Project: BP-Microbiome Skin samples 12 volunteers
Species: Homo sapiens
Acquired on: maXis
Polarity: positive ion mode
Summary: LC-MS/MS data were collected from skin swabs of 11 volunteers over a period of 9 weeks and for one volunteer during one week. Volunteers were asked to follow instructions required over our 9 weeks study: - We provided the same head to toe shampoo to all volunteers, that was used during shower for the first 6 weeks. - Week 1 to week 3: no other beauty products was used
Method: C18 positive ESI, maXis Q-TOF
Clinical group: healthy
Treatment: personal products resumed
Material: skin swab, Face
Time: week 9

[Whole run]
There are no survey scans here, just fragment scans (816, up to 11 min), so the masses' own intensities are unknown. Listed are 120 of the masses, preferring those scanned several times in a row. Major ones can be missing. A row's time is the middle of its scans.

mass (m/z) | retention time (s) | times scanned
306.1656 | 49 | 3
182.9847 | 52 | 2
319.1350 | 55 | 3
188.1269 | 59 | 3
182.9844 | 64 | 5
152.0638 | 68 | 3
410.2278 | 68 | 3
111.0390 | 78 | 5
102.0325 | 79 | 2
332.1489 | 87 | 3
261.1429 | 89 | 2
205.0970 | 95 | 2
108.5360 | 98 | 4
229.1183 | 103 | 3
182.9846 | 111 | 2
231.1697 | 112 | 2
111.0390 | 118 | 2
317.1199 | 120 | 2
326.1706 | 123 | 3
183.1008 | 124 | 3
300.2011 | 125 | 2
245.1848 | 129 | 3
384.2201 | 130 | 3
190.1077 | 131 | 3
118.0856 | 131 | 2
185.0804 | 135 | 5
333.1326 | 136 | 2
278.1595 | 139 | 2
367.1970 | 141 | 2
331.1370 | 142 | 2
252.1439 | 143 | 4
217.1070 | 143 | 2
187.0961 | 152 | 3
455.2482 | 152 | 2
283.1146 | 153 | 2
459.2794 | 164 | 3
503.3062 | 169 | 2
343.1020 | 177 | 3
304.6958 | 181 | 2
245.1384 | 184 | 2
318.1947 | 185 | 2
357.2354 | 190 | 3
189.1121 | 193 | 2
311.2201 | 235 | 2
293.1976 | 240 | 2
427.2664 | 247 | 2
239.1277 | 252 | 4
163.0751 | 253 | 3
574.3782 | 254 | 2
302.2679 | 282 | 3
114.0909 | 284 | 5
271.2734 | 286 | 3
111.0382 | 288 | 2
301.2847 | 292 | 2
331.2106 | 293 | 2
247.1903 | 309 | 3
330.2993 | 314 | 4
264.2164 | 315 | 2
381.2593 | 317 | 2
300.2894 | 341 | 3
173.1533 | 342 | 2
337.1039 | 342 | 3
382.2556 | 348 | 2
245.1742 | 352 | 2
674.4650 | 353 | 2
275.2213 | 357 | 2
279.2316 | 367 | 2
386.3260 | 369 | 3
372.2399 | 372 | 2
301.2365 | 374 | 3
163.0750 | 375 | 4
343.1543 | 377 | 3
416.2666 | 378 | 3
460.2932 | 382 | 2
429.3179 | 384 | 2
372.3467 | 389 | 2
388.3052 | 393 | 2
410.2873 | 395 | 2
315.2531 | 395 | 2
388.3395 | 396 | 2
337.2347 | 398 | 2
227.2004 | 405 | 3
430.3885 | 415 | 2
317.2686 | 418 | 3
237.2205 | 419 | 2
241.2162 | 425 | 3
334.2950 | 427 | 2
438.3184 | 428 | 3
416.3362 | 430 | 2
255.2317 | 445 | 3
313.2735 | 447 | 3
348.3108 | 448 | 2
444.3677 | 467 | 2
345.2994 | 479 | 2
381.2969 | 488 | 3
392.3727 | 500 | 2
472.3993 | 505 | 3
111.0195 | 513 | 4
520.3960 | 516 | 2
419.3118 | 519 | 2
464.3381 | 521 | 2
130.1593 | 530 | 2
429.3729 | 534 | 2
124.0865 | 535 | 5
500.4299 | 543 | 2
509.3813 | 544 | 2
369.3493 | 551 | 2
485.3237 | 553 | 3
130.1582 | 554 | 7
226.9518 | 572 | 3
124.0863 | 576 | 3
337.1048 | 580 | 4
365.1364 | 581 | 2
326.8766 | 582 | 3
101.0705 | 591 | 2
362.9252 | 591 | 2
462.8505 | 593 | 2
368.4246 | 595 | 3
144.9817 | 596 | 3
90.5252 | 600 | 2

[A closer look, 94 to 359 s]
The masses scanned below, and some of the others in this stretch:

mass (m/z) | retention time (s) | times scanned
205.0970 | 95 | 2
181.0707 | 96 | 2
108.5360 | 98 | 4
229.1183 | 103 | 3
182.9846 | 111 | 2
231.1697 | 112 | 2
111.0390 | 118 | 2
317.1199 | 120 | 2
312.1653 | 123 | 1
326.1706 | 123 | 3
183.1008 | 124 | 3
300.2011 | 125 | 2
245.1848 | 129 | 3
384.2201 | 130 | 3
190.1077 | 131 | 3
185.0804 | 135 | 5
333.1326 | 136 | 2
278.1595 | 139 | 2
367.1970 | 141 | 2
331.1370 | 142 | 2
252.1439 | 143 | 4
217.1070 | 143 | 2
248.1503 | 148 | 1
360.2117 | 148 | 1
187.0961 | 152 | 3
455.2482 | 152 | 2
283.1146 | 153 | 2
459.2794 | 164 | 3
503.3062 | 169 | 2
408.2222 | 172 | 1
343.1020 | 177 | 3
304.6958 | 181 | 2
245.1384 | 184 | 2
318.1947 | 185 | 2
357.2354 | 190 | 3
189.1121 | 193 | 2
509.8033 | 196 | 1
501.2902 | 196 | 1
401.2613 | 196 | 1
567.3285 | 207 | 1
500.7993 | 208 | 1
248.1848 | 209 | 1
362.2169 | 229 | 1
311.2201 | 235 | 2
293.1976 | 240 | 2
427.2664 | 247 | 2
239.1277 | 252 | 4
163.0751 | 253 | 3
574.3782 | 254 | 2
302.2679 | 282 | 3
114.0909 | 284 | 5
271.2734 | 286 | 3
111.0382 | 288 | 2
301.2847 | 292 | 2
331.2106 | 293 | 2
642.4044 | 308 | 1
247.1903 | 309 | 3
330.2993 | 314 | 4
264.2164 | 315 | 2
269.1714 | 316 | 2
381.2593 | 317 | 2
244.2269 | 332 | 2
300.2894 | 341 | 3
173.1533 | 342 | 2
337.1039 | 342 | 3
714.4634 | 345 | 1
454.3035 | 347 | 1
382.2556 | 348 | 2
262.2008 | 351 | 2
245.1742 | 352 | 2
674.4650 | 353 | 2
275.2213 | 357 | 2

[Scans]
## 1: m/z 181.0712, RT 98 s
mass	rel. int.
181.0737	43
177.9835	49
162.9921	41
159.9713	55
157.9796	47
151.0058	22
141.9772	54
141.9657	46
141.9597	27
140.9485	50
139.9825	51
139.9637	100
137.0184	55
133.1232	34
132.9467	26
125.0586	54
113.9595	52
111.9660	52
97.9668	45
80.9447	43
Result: Ion formula probably C7H9N4O2+. This spectrum alone may not be enough to confirm it. Some main peaks are unassigned, so the spectrum may be mixed.

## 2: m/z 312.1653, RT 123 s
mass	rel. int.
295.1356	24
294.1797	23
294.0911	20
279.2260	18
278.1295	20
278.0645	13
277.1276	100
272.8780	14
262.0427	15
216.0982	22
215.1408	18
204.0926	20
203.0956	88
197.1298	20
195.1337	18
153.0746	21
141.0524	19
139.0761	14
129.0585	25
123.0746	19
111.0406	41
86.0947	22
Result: Precursor loses H2O + NH3 to 277.1276. No formula scored well. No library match.

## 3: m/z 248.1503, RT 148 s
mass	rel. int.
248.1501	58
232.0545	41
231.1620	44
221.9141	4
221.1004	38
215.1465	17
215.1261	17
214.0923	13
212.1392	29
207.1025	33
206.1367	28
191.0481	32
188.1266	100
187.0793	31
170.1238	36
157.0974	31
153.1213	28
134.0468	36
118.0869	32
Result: Ion formula probably C11H22NO5+. A better scan would help confirm this. Some main peaks are unassigned, so the spectrum may be mixed.

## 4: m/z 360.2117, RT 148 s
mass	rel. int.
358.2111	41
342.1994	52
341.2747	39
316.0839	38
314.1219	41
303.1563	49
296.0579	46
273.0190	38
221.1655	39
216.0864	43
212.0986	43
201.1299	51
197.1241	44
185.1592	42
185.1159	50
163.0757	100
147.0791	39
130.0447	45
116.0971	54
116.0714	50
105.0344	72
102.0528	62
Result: Precursor loses H2O to 342.1994. Fragments with one fitting formula: 116.0714 C5H10NO2+. No formula scored well. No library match.

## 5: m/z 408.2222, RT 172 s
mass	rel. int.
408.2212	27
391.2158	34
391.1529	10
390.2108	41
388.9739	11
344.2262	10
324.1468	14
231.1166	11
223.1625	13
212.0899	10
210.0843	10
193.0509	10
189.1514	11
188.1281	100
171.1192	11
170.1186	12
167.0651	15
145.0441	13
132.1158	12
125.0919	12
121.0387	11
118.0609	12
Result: Precursor loses H2O to 390.2108. Fragments with one fitting formula: 170.1186 C9H16NO2+. No formula scored well. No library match.

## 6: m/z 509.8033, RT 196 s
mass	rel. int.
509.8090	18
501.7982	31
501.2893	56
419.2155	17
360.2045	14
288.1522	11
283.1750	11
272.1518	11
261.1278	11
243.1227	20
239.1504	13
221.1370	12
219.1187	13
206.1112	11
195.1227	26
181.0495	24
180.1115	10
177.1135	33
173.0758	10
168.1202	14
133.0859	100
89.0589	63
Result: Fragments with one fitting formula: 89.0589 C4H9O2+. Commonly read as 89.0589 (polyethylene glycol unit), though other structures fit. No formula scored well. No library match.

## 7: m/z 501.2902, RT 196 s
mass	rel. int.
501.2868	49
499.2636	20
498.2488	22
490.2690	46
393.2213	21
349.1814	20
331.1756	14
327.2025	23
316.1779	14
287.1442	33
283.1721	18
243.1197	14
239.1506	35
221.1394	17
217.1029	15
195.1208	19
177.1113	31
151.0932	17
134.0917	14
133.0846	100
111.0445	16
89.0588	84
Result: Ion formula probably C22H45O12+.
Assigned peaks:
- 89.0588: C4H9O2+
- 111.0445: C6H7O2+
- 133.0846: C6H13O3+
- 177.1113: C8H17O4+
- 195.1208: C8H19O5+
- 217.1029: C17H13+
- 221.1394: C10H21O5+
- 239.1506: C10H23O6+
- 327.2025: C14H31O8+ loss of C8H14O4
- 501.2868: C22H45O12+ precursor

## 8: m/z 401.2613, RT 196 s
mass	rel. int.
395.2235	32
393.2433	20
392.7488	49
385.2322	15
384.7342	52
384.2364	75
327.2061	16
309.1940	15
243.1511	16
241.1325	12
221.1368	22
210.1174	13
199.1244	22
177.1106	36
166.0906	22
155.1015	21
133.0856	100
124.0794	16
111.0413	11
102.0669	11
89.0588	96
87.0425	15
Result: Precursor loses NH3 to 384.2364. Fragments with one fitting formula: 89.0588 C4H9O2+, 87.0425 C4H7O2+. Commonly read as 89.0588 (polyethylene glycol unit), though other structures fit. Formula candidates: C20H37N2O6+, score 0.20. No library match.

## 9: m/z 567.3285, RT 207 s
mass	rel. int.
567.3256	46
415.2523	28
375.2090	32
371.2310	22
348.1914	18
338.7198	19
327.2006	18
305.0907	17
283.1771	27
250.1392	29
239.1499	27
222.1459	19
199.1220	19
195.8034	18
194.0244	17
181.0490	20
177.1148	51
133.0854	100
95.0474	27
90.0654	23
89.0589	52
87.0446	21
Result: Fragments with one fitting formula: 89.0589 C4H9O2+, 87.0446 C4H7O2+. Commonly read as 89.0589 (polyethylene glycol unit), though other structures fit. No formula scored well. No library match.

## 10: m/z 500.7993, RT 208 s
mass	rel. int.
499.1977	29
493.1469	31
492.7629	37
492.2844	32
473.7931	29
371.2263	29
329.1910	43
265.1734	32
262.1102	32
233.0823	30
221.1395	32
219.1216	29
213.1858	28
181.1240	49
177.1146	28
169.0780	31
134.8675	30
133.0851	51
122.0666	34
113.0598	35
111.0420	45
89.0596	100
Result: Fragments with one fitting formula: 89.0596 C4H9O2+. Commonly read as 89.0596 (polyethylene glycol unit), though other structures fit. No formula scored well. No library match.

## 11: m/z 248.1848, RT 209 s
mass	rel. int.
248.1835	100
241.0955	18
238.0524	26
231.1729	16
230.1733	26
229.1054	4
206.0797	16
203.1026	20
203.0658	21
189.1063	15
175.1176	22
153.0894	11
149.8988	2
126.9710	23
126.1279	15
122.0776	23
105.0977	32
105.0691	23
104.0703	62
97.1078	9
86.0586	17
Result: Precursor loses H2O to 230.1733. Fragments with one fitting formula: 126.1279 C8H16N+, 104.0703 C4H10NO2+, 86.0586 C4H8NO+. No formula scored well. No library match.

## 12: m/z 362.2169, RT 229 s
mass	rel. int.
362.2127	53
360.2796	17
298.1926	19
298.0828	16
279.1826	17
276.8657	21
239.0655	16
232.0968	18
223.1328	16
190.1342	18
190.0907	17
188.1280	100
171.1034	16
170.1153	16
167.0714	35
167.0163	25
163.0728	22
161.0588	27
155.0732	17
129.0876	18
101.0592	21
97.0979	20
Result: No formula scored well. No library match.

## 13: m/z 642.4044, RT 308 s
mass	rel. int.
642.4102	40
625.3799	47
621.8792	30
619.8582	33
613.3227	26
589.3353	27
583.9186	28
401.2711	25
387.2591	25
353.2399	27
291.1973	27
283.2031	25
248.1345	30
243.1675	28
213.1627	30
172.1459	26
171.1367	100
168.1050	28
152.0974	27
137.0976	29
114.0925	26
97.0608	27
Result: Precursor loses NH3 to 625.3799. Fragments with one fitting formula: 114.0925 C6H12NO+. No formula scored well. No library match.

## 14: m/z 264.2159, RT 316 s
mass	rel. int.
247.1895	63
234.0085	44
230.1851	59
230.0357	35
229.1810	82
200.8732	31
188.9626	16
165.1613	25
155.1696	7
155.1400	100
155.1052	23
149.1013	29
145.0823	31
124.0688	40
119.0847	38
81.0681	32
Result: Ion formula probably C13H30NO4+. Some main peaks are unassigned, so the spectrum may be mixed.

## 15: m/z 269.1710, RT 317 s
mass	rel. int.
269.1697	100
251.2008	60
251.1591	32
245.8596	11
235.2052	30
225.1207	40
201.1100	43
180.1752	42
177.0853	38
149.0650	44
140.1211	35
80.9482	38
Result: Ion formula probably C13H26NaO4+. This ion alone may not settle the call. Some main peaks are unassigned, so the spectrum may be mixed.

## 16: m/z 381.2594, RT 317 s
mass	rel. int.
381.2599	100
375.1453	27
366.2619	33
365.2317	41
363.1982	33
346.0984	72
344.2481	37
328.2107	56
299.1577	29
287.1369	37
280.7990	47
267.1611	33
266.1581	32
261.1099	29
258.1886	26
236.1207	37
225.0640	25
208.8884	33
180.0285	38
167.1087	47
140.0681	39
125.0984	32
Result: Ion formula probably C20H38NaO5+. This ion alone may not settle the call. Some main peaks are unassigned, so the spectrum may be mixed.

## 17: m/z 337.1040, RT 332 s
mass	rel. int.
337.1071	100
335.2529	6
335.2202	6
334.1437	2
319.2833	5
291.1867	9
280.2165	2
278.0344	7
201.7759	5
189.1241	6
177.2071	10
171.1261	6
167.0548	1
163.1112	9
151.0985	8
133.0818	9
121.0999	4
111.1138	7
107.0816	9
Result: Ion formula probably C18H18NaO5+. This ion alone may not settle the call.

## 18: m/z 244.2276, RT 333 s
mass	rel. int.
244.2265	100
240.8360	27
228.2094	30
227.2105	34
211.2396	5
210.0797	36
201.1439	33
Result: Ion formula probably C14H30NO2+.

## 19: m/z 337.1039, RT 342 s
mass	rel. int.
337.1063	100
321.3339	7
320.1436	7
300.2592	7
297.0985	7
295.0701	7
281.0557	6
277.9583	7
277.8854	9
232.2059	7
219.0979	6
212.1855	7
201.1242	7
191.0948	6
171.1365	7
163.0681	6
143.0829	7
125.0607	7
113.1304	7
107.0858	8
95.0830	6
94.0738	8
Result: Ion formula probably C18H18NaO5+. This ion alone may not settle the call.

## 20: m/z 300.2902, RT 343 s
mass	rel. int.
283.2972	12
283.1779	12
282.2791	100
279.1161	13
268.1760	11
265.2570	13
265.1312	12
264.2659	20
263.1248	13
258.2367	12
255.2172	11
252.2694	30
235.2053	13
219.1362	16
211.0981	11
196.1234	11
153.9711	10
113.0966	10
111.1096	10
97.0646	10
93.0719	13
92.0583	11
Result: Ion formula C18H38NO2+; adduct and structure open.

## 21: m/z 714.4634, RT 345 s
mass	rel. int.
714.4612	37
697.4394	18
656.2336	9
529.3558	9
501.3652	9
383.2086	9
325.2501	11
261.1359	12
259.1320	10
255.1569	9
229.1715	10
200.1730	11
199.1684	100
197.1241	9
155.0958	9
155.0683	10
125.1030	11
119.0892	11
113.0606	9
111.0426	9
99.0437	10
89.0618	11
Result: Ion formula probably C34H68NO14+.
Assigned peaks:
- 99.0437: C5H7O2+
- 111.0426: C6H7O2+
- 113.0606: C6H9O2+
- 199.1684: C12H23O2+
- 255.1569: C14H23O4+
- 259.1320: C16H19O3+
- 325.2501: C23H33O+
- 529.3558: C25H53O11+ loss of C9H15NO3
- 697.4394: C34H65O14+ loss of NH3
- 714.4612: C34H68NO14+ precursor

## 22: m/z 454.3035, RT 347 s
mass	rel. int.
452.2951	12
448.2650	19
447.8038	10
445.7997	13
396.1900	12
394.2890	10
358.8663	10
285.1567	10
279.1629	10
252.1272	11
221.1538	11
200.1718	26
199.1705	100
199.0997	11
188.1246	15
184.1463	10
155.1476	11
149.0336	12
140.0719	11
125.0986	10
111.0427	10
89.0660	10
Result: Fragments with one fitting formula: 140.0719 C7H10NO2+. No formula scored well. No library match.

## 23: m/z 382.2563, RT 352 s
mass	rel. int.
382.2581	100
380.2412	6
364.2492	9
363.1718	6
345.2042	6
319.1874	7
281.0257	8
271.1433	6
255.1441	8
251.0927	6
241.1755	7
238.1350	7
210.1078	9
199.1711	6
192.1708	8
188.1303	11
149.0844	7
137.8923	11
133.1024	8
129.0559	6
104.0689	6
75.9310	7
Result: Ion formula C19H37NNaO5+; adduct and structure open. This ion alone may not settle the call.

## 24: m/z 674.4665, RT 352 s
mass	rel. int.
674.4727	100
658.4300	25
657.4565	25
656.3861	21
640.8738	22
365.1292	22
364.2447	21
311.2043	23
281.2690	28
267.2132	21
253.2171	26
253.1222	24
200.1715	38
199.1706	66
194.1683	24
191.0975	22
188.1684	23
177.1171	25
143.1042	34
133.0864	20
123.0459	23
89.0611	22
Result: Ion formula C32H68NO13+; adduct and structure open. A better scan would help confirm this.

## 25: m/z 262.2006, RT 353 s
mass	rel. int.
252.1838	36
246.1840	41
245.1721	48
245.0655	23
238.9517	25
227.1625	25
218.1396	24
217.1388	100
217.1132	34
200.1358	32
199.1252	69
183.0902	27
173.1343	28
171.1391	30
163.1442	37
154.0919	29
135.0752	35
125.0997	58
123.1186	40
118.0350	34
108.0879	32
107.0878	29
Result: Ion formula C13H28NO4+; adduct and structure open. A better scan would help confirm this. Some main peaks are unassigned, so the spectrum may be mixed.

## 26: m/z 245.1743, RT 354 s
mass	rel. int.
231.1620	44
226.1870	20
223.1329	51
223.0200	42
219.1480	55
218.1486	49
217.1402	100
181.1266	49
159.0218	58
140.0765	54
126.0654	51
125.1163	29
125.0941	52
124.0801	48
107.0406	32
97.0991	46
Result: Ion formula C13H25O4+; adduct and structure open. A better scan would help confirm this. Some main peaks are unassigned, so the spectrum may be mixed.

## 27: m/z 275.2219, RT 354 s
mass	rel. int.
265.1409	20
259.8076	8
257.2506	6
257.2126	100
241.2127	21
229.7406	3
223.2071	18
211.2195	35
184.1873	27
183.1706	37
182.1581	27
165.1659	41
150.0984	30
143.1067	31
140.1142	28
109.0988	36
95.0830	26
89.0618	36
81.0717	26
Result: Probably MG 12:0, C15H30O4, as [M+H]+. Some main peaks are unassigned, so the spectrum may be mixed.

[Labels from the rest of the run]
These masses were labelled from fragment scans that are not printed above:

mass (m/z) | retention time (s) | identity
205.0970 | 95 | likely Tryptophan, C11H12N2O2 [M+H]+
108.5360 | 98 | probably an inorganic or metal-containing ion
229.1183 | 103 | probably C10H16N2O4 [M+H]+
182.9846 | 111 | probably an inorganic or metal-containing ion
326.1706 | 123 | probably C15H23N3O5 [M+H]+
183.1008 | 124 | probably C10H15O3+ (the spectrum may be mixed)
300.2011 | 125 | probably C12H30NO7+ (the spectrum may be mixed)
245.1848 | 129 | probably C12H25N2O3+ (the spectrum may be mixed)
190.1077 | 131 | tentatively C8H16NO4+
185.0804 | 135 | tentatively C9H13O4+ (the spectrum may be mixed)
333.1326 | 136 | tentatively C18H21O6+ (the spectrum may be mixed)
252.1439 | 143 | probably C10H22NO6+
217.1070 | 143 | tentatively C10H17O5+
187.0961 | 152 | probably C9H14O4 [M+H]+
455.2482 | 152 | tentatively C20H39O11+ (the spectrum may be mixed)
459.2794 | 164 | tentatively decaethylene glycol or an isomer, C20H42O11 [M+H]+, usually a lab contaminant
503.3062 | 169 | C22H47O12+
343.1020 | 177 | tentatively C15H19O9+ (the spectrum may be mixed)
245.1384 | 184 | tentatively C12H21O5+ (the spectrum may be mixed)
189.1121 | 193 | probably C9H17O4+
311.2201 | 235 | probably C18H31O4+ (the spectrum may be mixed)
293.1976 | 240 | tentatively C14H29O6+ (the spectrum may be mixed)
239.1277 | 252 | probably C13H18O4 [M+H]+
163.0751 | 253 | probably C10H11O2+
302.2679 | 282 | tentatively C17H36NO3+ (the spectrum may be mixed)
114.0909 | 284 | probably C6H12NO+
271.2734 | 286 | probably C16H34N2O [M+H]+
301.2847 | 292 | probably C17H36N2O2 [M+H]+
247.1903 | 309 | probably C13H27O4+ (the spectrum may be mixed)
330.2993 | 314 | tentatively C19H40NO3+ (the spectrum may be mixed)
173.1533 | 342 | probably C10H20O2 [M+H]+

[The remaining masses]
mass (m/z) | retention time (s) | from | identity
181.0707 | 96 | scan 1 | tentatively C7H9N4O2+ (the spectrum may be mixed)
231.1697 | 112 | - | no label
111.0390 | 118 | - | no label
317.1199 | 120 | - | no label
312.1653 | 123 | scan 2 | no label
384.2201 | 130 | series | likely an ethoxylated polymer, one of a series 44.026 Da apart in neutral mass
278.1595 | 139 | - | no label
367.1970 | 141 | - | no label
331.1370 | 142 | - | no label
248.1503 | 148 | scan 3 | tentatively C11H22NO5+ (the spectrum may be mixed)
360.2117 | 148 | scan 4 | no label
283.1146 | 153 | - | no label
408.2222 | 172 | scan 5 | no label
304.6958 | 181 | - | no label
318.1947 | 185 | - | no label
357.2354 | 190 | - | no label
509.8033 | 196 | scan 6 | no label
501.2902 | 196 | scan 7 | tentatively C22H45O12+
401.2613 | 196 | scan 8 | no label
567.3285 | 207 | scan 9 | no label
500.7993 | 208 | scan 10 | no label
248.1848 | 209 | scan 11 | no label
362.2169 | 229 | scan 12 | no label
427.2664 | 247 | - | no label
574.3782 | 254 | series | likely an ethoxylated polymer, one of a series 44.026 Da apart in neutral mass
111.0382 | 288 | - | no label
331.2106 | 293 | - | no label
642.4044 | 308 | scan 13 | no label
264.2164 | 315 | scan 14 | tentatively C13H30NO4+ (the spectrum may be mixed)
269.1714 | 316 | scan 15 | tentatively C13H26NaO4+ (the spectrum may be mixed)
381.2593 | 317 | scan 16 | tentatively C20H38NaO5+ (the spectrum may be mixed)
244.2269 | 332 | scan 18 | tentatively C14H30NO2+
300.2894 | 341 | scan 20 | probably C18H38NO2+
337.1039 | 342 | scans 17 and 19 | tentatively C18H18NaO5+
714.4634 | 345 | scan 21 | tentatively C34H68NO14+
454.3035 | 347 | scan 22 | no label
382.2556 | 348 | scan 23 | probably C19H37NNaO5+
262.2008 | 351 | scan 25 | probably C13H28NO4+ (the spectrum may be mixed)
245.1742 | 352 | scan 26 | probably C13H25O4+ (the spectrum may be mixed)
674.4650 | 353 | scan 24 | probably C32H68NO13+
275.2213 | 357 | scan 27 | likely MG 12:0, C15H30O4 [M+H]+ (the spectrum may be mixed)